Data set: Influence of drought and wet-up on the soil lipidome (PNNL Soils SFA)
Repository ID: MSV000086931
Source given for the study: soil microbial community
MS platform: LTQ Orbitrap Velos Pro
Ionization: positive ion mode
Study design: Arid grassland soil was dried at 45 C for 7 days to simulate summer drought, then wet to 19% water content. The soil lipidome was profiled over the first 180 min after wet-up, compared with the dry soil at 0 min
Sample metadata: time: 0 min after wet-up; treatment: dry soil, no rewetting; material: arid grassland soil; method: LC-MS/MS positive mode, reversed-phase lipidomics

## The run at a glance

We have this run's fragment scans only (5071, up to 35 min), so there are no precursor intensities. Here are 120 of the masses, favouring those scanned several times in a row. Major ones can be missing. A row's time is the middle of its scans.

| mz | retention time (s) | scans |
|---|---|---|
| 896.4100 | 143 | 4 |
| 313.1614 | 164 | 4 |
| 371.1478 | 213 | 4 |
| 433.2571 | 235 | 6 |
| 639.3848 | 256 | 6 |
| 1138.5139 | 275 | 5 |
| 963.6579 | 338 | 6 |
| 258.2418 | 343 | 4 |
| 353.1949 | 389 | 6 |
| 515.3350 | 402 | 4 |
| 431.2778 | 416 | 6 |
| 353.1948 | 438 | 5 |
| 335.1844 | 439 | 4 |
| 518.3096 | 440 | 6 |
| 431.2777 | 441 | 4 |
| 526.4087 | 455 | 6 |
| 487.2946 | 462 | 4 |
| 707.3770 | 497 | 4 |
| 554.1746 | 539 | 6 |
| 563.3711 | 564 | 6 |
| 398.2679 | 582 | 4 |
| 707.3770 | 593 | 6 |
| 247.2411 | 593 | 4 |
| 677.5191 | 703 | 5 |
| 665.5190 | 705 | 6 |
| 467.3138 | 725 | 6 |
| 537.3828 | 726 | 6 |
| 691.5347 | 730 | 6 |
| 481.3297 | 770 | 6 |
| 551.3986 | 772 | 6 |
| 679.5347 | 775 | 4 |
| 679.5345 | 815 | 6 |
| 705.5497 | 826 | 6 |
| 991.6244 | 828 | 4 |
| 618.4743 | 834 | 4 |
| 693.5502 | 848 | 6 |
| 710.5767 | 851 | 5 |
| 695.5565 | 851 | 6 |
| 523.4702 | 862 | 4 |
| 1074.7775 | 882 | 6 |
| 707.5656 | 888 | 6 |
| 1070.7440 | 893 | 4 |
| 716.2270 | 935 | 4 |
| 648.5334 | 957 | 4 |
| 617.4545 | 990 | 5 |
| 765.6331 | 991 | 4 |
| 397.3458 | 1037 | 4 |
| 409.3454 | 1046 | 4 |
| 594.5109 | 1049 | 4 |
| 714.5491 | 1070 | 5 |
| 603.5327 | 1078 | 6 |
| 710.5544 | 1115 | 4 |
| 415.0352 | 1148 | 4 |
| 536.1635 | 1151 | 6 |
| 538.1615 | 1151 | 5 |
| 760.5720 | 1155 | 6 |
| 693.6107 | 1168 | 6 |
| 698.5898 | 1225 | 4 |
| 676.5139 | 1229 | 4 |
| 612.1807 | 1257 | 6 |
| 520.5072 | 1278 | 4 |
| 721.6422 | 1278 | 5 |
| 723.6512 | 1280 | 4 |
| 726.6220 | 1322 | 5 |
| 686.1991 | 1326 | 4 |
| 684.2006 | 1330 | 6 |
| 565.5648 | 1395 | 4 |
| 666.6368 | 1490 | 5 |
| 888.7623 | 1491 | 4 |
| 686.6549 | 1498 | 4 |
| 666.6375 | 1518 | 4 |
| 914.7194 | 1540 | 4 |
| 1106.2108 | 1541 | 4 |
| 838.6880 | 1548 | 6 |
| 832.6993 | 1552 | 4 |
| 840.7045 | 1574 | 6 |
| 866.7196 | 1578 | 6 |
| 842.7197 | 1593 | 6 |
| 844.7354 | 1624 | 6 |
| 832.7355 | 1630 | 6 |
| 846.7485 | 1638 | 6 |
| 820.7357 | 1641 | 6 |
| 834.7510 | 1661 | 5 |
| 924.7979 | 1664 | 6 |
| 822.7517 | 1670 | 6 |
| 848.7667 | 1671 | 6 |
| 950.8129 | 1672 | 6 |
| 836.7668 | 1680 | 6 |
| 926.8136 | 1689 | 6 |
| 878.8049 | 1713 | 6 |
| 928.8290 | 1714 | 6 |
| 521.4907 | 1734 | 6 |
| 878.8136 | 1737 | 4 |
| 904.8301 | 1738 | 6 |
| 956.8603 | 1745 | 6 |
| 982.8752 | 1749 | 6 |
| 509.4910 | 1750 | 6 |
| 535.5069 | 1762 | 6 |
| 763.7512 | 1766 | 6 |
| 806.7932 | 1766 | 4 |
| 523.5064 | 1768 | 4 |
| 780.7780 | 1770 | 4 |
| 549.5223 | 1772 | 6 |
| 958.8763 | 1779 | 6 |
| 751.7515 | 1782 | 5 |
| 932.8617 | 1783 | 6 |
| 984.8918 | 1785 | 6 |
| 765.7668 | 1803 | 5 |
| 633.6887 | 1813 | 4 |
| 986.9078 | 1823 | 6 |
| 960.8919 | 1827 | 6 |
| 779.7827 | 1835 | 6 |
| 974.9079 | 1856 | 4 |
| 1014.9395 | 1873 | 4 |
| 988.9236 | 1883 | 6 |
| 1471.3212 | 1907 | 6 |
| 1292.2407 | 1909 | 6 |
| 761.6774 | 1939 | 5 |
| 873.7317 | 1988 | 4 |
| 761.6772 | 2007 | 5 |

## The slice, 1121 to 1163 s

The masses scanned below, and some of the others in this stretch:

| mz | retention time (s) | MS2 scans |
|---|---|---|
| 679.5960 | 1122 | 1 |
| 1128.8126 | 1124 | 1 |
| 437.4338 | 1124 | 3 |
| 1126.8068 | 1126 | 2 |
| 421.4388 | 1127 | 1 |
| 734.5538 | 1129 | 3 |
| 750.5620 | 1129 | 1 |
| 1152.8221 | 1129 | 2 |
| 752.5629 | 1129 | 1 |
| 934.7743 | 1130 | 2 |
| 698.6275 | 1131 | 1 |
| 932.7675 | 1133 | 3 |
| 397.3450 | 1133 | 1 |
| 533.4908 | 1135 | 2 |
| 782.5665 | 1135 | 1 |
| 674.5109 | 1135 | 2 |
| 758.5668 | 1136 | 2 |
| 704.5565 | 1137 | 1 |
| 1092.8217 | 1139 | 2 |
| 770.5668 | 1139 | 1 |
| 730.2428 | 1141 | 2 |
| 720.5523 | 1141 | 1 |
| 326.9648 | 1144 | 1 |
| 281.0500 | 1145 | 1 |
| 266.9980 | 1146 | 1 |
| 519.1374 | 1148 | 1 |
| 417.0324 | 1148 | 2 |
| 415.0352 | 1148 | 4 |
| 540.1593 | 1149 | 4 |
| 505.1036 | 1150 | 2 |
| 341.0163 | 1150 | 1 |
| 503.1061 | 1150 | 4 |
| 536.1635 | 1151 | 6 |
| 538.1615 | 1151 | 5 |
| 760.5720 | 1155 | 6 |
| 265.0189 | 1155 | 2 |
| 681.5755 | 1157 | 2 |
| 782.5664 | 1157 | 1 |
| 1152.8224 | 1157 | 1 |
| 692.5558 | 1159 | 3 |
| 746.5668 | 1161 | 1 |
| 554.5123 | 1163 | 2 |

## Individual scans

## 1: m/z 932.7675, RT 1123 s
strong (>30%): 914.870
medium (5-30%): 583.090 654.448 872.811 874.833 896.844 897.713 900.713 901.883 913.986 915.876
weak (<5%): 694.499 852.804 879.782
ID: Best ion formula, uncertain: C60H102NO6+.

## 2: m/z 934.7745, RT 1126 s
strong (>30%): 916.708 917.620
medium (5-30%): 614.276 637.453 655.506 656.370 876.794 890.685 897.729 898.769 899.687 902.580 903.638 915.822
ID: Best ion formula, uncertain: C60H102NO6+. What was isolated is the M+2 isotope of that ion.

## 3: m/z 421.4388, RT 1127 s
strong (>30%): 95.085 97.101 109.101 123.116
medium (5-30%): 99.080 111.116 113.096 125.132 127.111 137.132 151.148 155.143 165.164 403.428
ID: Likely formula C29H56O ([M+H]+, ion C29H57O+).
Peak assignments:
95.085 = C7H11+
97.101 = C7H13+
99.080 = C6H11O+
109.101 = C8H13+
111.116 = C8H15+
113.096 = C7H13O+
123.116 = C9H15+
125.132 = C9H17+
127.111 = C8H15O+
137.132 = C10H17+
151.148 = C11H19+
155.143 = C10H19O+
165.164 = C12H21+
403.428 = C29H55+
Candidates for C29H56O [M+H]+, with the chance of each:
nonacos-10-en-2-one, CCCCCCCCCCCCCCCCCCC=CCCCCCCCC(C)=O, p=18%
other, p=82%

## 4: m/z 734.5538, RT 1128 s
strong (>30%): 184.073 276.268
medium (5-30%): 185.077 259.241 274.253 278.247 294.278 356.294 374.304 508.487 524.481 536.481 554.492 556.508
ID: Precursor loses C6H12O6 to 554.492. No confident formula. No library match.

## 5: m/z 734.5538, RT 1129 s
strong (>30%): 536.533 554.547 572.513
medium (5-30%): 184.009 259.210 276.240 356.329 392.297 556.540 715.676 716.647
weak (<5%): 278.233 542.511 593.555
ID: Tentatively the lipid HexCer 37:5;O2 (C43H75NO8, [M+H]+). This scan alone may not settle the call.
Peak assignments:
184.009 = C3H6NO8+
356.329 = C25H42N+
542.511 = C33H68NO4+
554.547 = C35H72NO3+
572.513 = C38H68O3+•

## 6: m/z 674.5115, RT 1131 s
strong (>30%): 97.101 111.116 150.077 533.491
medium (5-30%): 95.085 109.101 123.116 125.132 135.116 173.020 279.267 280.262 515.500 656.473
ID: Likely formula C37H72NO7P ([M+H]+, ion C37H73NO7P+). Likely class: Glycerophospholipids.
Peak assignments:
95.085 = C7H11+
97.101 = C7H13+
109.101 = C8H13+
111.116 = C8H15+
123.116 = C9H15+
125.132 = C9H17+
135.116 = C10H15+
173.020 = C3H10O6P+
279.267 = C19H35O+
280.262 = C18H34NO+
515.500 = C32H67O4+
533.491 = C35H65O3+

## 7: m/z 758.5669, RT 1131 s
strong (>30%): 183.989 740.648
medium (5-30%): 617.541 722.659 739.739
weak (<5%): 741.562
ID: Best ion formula, uncertain: C42H81NO8P+.

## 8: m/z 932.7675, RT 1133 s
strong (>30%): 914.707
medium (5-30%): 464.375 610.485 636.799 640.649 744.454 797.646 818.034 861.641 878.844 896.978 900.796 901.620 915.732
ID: Best ion formula, uncertain: C60H102NO6+.

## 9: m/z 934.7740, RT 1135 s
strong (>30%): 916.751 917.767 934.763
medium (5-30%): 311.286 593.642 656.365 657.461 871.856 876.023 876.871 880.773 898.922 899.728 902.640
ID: Best ion formula, uncertain: C60H102NO6+.

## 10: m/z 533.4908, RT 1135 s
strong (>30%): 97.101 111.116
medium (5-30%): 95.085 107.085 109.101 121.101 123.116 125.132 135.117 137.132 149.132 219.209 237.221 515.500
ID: Best ion formula, uncertain: C35H65O3+.
Peak assignments:
95.085 = C7H11+
97.101 = C7H13+
107.085 = C8H11+
109.101 = C8H13+
111.116 = C8H15+
121.101 = C9H13+
123.116 = C9H15+
125.132 = C9H17+
135.117 = C10H15+
137.132 = C10H17+
149.132 = C11H17+
219.209 = C16H27+
237.221 = C16H29O+

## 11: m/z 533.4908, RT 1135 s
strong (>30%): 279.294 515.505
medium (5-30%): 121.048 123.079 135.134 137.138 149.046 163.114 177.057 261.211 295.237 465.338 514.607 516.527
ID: Best ion formula, uncertain: C35H65O3+. This scan alone may not settle the call. Much of the strong signal is not assigned to this ion.

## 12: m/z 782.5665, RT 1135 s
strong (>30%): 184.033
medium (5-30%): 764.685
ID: Best ion formula, uncertain: C44H81NO8P+. This scan alone may not settle the call.

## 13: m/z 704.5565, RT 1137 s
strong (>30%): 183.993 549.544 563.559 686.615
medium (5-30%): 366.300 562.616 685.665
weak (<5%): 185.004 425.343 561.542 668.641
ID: Composition C39H79NO7P+; not identified further. This scan alone may not settle the call.

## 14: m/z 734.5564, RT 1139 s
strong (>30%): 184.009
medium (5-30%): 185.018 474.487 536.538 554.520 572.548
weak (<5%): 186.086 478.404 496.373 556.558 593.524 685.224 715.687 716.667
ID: Best ion formula, uncertain: C43H76NO8+. This scan alone may not settle the call.

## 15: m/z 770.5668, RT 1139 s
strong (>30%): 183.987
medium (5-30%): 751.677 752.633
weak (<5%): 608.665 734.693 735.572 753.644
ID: Best ion formula, uncertain: C43H81NO8P+.

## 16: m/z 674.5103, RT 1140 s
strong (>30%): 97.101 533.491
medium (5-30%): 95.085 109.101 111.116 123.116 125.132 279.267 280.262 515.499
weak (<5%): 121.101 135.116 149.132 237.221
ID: Likely formula C37H72NO7P ([M+H]+, ion C37H73NO7P+). Likely class: Glycerophospholipids.
Peak assignments:
95.085 = C7H11+
97.101 = C7H13+
109.101 = C8H13+
111.116 = C8H15+
121.101 = C9H13+
123.116 = C9H15+
125.132 = C9H17+
135.116 = C10H15+
149.132 = C11H17+
237.221 = C16H29O+
279.267 = C19H35O+
280.262 = C18H34NO+
515.499 = C32H67O4+
533.491 = C35H65O3+

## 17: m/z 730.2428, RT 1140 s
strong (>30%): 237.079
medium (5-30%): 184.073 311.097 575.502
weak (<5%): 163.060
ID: Formula candidates: C34H40N3O15+ 0.13. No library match.

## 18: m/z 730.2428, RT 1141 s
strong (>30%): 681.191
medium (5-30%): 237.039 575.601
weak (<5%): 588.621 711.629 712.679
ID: Formula candidates: C34H40N3O15+ 0.12. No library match.

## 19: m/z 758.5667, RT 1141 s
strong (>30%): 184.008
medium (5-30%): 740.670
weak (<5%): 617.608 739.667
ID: Best ion formula, uncertain: C42H81NO8P+.

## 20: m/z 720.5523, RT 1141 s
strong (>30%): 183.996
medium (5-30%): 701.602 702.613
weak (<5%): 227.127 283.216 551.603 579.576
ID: Best ion formula, uncertain: C39H79NO8P+. This scan alone may not settle the call.

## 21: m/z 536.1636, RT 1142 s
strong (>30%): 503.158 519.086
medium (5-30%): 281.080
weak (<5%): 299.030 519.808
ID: Reads as siloxane background ion. This scan alone may not settle the call.

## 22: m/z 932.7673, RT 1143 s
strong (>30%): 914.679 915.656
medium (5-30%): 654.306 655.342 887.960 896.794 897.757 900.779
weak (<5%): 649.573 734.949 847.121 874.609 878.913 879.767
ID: Best ion formula, uncertain: C60H102NO6+. Much of the strong signal is not assigned to this ion.

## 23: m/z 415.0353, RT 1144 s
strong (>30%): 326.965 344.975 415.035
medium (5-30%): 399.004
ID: Reads as inorganic or metal-containing ion.

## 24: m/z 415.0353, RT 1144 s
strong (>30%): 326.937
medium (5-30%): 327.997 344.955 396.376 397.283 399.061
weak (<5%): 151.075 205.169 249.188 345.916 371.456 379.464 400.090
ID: Reads as inorganic or metal-containing ion. This scan alone may not settle the call.

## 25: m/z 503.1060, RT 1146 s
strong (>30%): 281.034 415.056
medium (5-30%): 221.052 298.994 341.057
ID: Reads as siloxane background ion. This scan alone may not settle the call.

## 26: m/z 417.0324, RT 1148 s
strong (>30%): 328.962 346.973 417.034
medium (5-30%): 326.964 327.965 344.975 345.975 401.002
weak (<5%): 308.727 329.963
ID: Reads as inorganic or metal-containing ion.

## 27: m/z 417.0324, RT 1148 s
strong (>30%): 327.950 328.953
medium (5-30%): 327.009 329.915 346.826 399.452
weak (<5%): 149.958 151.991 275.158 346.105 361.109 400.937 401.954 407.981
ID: Reads as inorganic or metal-containing ion. This scan alone may not settle the call.

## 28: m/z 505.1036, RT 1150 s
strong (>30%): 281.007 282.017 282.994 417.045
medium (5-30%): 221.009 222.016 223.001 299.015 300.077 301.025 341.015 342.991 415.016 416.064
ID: Reads as siloxane background ion. This scan alone may not settle the call.

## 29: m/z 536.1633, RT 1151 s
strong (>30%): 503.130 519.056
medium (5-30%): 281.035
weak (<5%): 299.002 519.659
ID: Reads as siloxane background ion. This scan alone may not settle the call.

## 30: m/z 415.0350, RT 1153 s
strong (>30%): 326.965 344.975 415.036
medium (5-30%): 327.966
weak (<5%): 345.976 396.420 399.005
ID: Reads as inorganic or metal-containing ion.

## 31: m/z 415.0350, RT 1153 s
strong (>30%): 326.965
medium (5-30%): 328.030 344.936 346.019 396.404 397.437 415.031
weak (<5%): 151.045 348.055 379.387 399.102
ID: Reads as inorganic or metal-containing ion. This scan alone may not settle the call.

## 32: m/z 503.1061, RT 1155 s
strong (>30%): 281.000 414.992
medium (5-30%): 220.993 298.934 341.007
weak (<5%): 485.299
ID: Reads as siloxane background ion. This scan alone may not settle the call.

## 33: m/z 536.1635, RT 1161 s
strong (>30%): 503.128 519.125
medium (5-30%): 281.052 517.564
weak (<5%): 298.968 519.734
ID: Reads as siloxane background ion. This scan alone may not settle the call.

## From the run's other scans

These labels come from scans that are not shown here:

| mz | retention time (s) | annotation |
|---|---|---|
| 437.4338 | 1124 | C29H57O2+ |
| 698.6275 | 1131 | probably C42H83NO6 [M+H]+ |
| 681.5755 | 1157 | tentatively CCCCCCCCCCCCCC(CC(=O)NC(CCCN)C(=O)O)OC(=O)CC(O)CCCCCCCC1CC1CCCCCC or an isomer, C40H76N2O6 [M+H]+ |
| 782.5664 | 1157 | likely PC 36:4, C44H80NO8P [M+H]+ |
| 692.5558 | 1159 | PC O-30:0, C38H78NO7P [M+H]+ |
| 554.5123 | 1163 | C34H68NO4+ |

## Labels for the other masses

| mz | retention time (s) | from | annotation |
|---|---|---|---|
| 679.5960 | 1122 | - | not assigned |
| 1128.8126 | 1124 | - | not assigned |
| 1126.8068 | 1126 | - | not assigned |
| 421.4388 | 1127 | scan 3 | probably C29H56O [M+H]+ |
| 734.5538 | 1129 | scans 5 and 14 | tentatively HexCer 37:5;O2, C43H75NO8 [M+H]+ |
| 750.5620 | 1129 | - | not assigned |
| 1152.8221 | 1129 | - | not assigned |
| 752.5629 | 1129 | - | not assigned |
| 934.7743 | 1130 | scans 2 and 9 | perhaps an isotope peak of C60H102NO6+ |
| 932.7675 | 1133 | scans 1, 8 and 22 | tentatively C60H102NO6+ |
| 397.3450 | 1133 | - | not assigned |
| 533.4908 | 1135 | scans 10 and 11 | tentatively C35H65O3+ |
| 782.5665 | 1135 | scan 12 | tentatively C44H81NO8P+ |
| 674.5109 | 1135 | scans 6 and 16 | probably C37H72NO7P [M+H]+ |
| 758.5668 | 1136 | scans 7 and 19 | tentatively C42H81NO8P+ |
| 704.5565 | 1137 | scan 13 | probably C39H79NO7P+ |
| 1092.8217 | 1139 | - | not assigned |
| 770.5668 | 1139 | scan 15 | tentatively C43H81NO8P+ |
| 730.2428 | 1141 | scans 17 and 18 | not assigned |
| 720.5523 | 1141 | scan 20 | tentatively C39H79NO8P+ |
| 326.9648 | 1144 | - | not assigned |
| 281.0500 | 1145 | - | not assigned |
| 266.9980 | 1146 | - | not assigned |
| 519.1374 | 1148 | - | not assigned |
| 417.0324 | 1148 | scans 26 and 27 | probably an inorganic or metal-containing ion |
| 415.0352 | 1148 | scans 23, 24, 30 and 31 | probably an inorganic or metal-containing ion |
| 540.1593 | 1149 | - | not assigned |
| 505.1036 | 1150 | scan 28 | probably a siloxane background ion |
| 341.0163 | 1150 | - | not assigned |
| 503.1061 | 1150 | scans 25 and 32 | probably a siloxane background ion |
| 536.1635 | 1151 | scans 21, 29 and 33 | probably a siloxane background ion |
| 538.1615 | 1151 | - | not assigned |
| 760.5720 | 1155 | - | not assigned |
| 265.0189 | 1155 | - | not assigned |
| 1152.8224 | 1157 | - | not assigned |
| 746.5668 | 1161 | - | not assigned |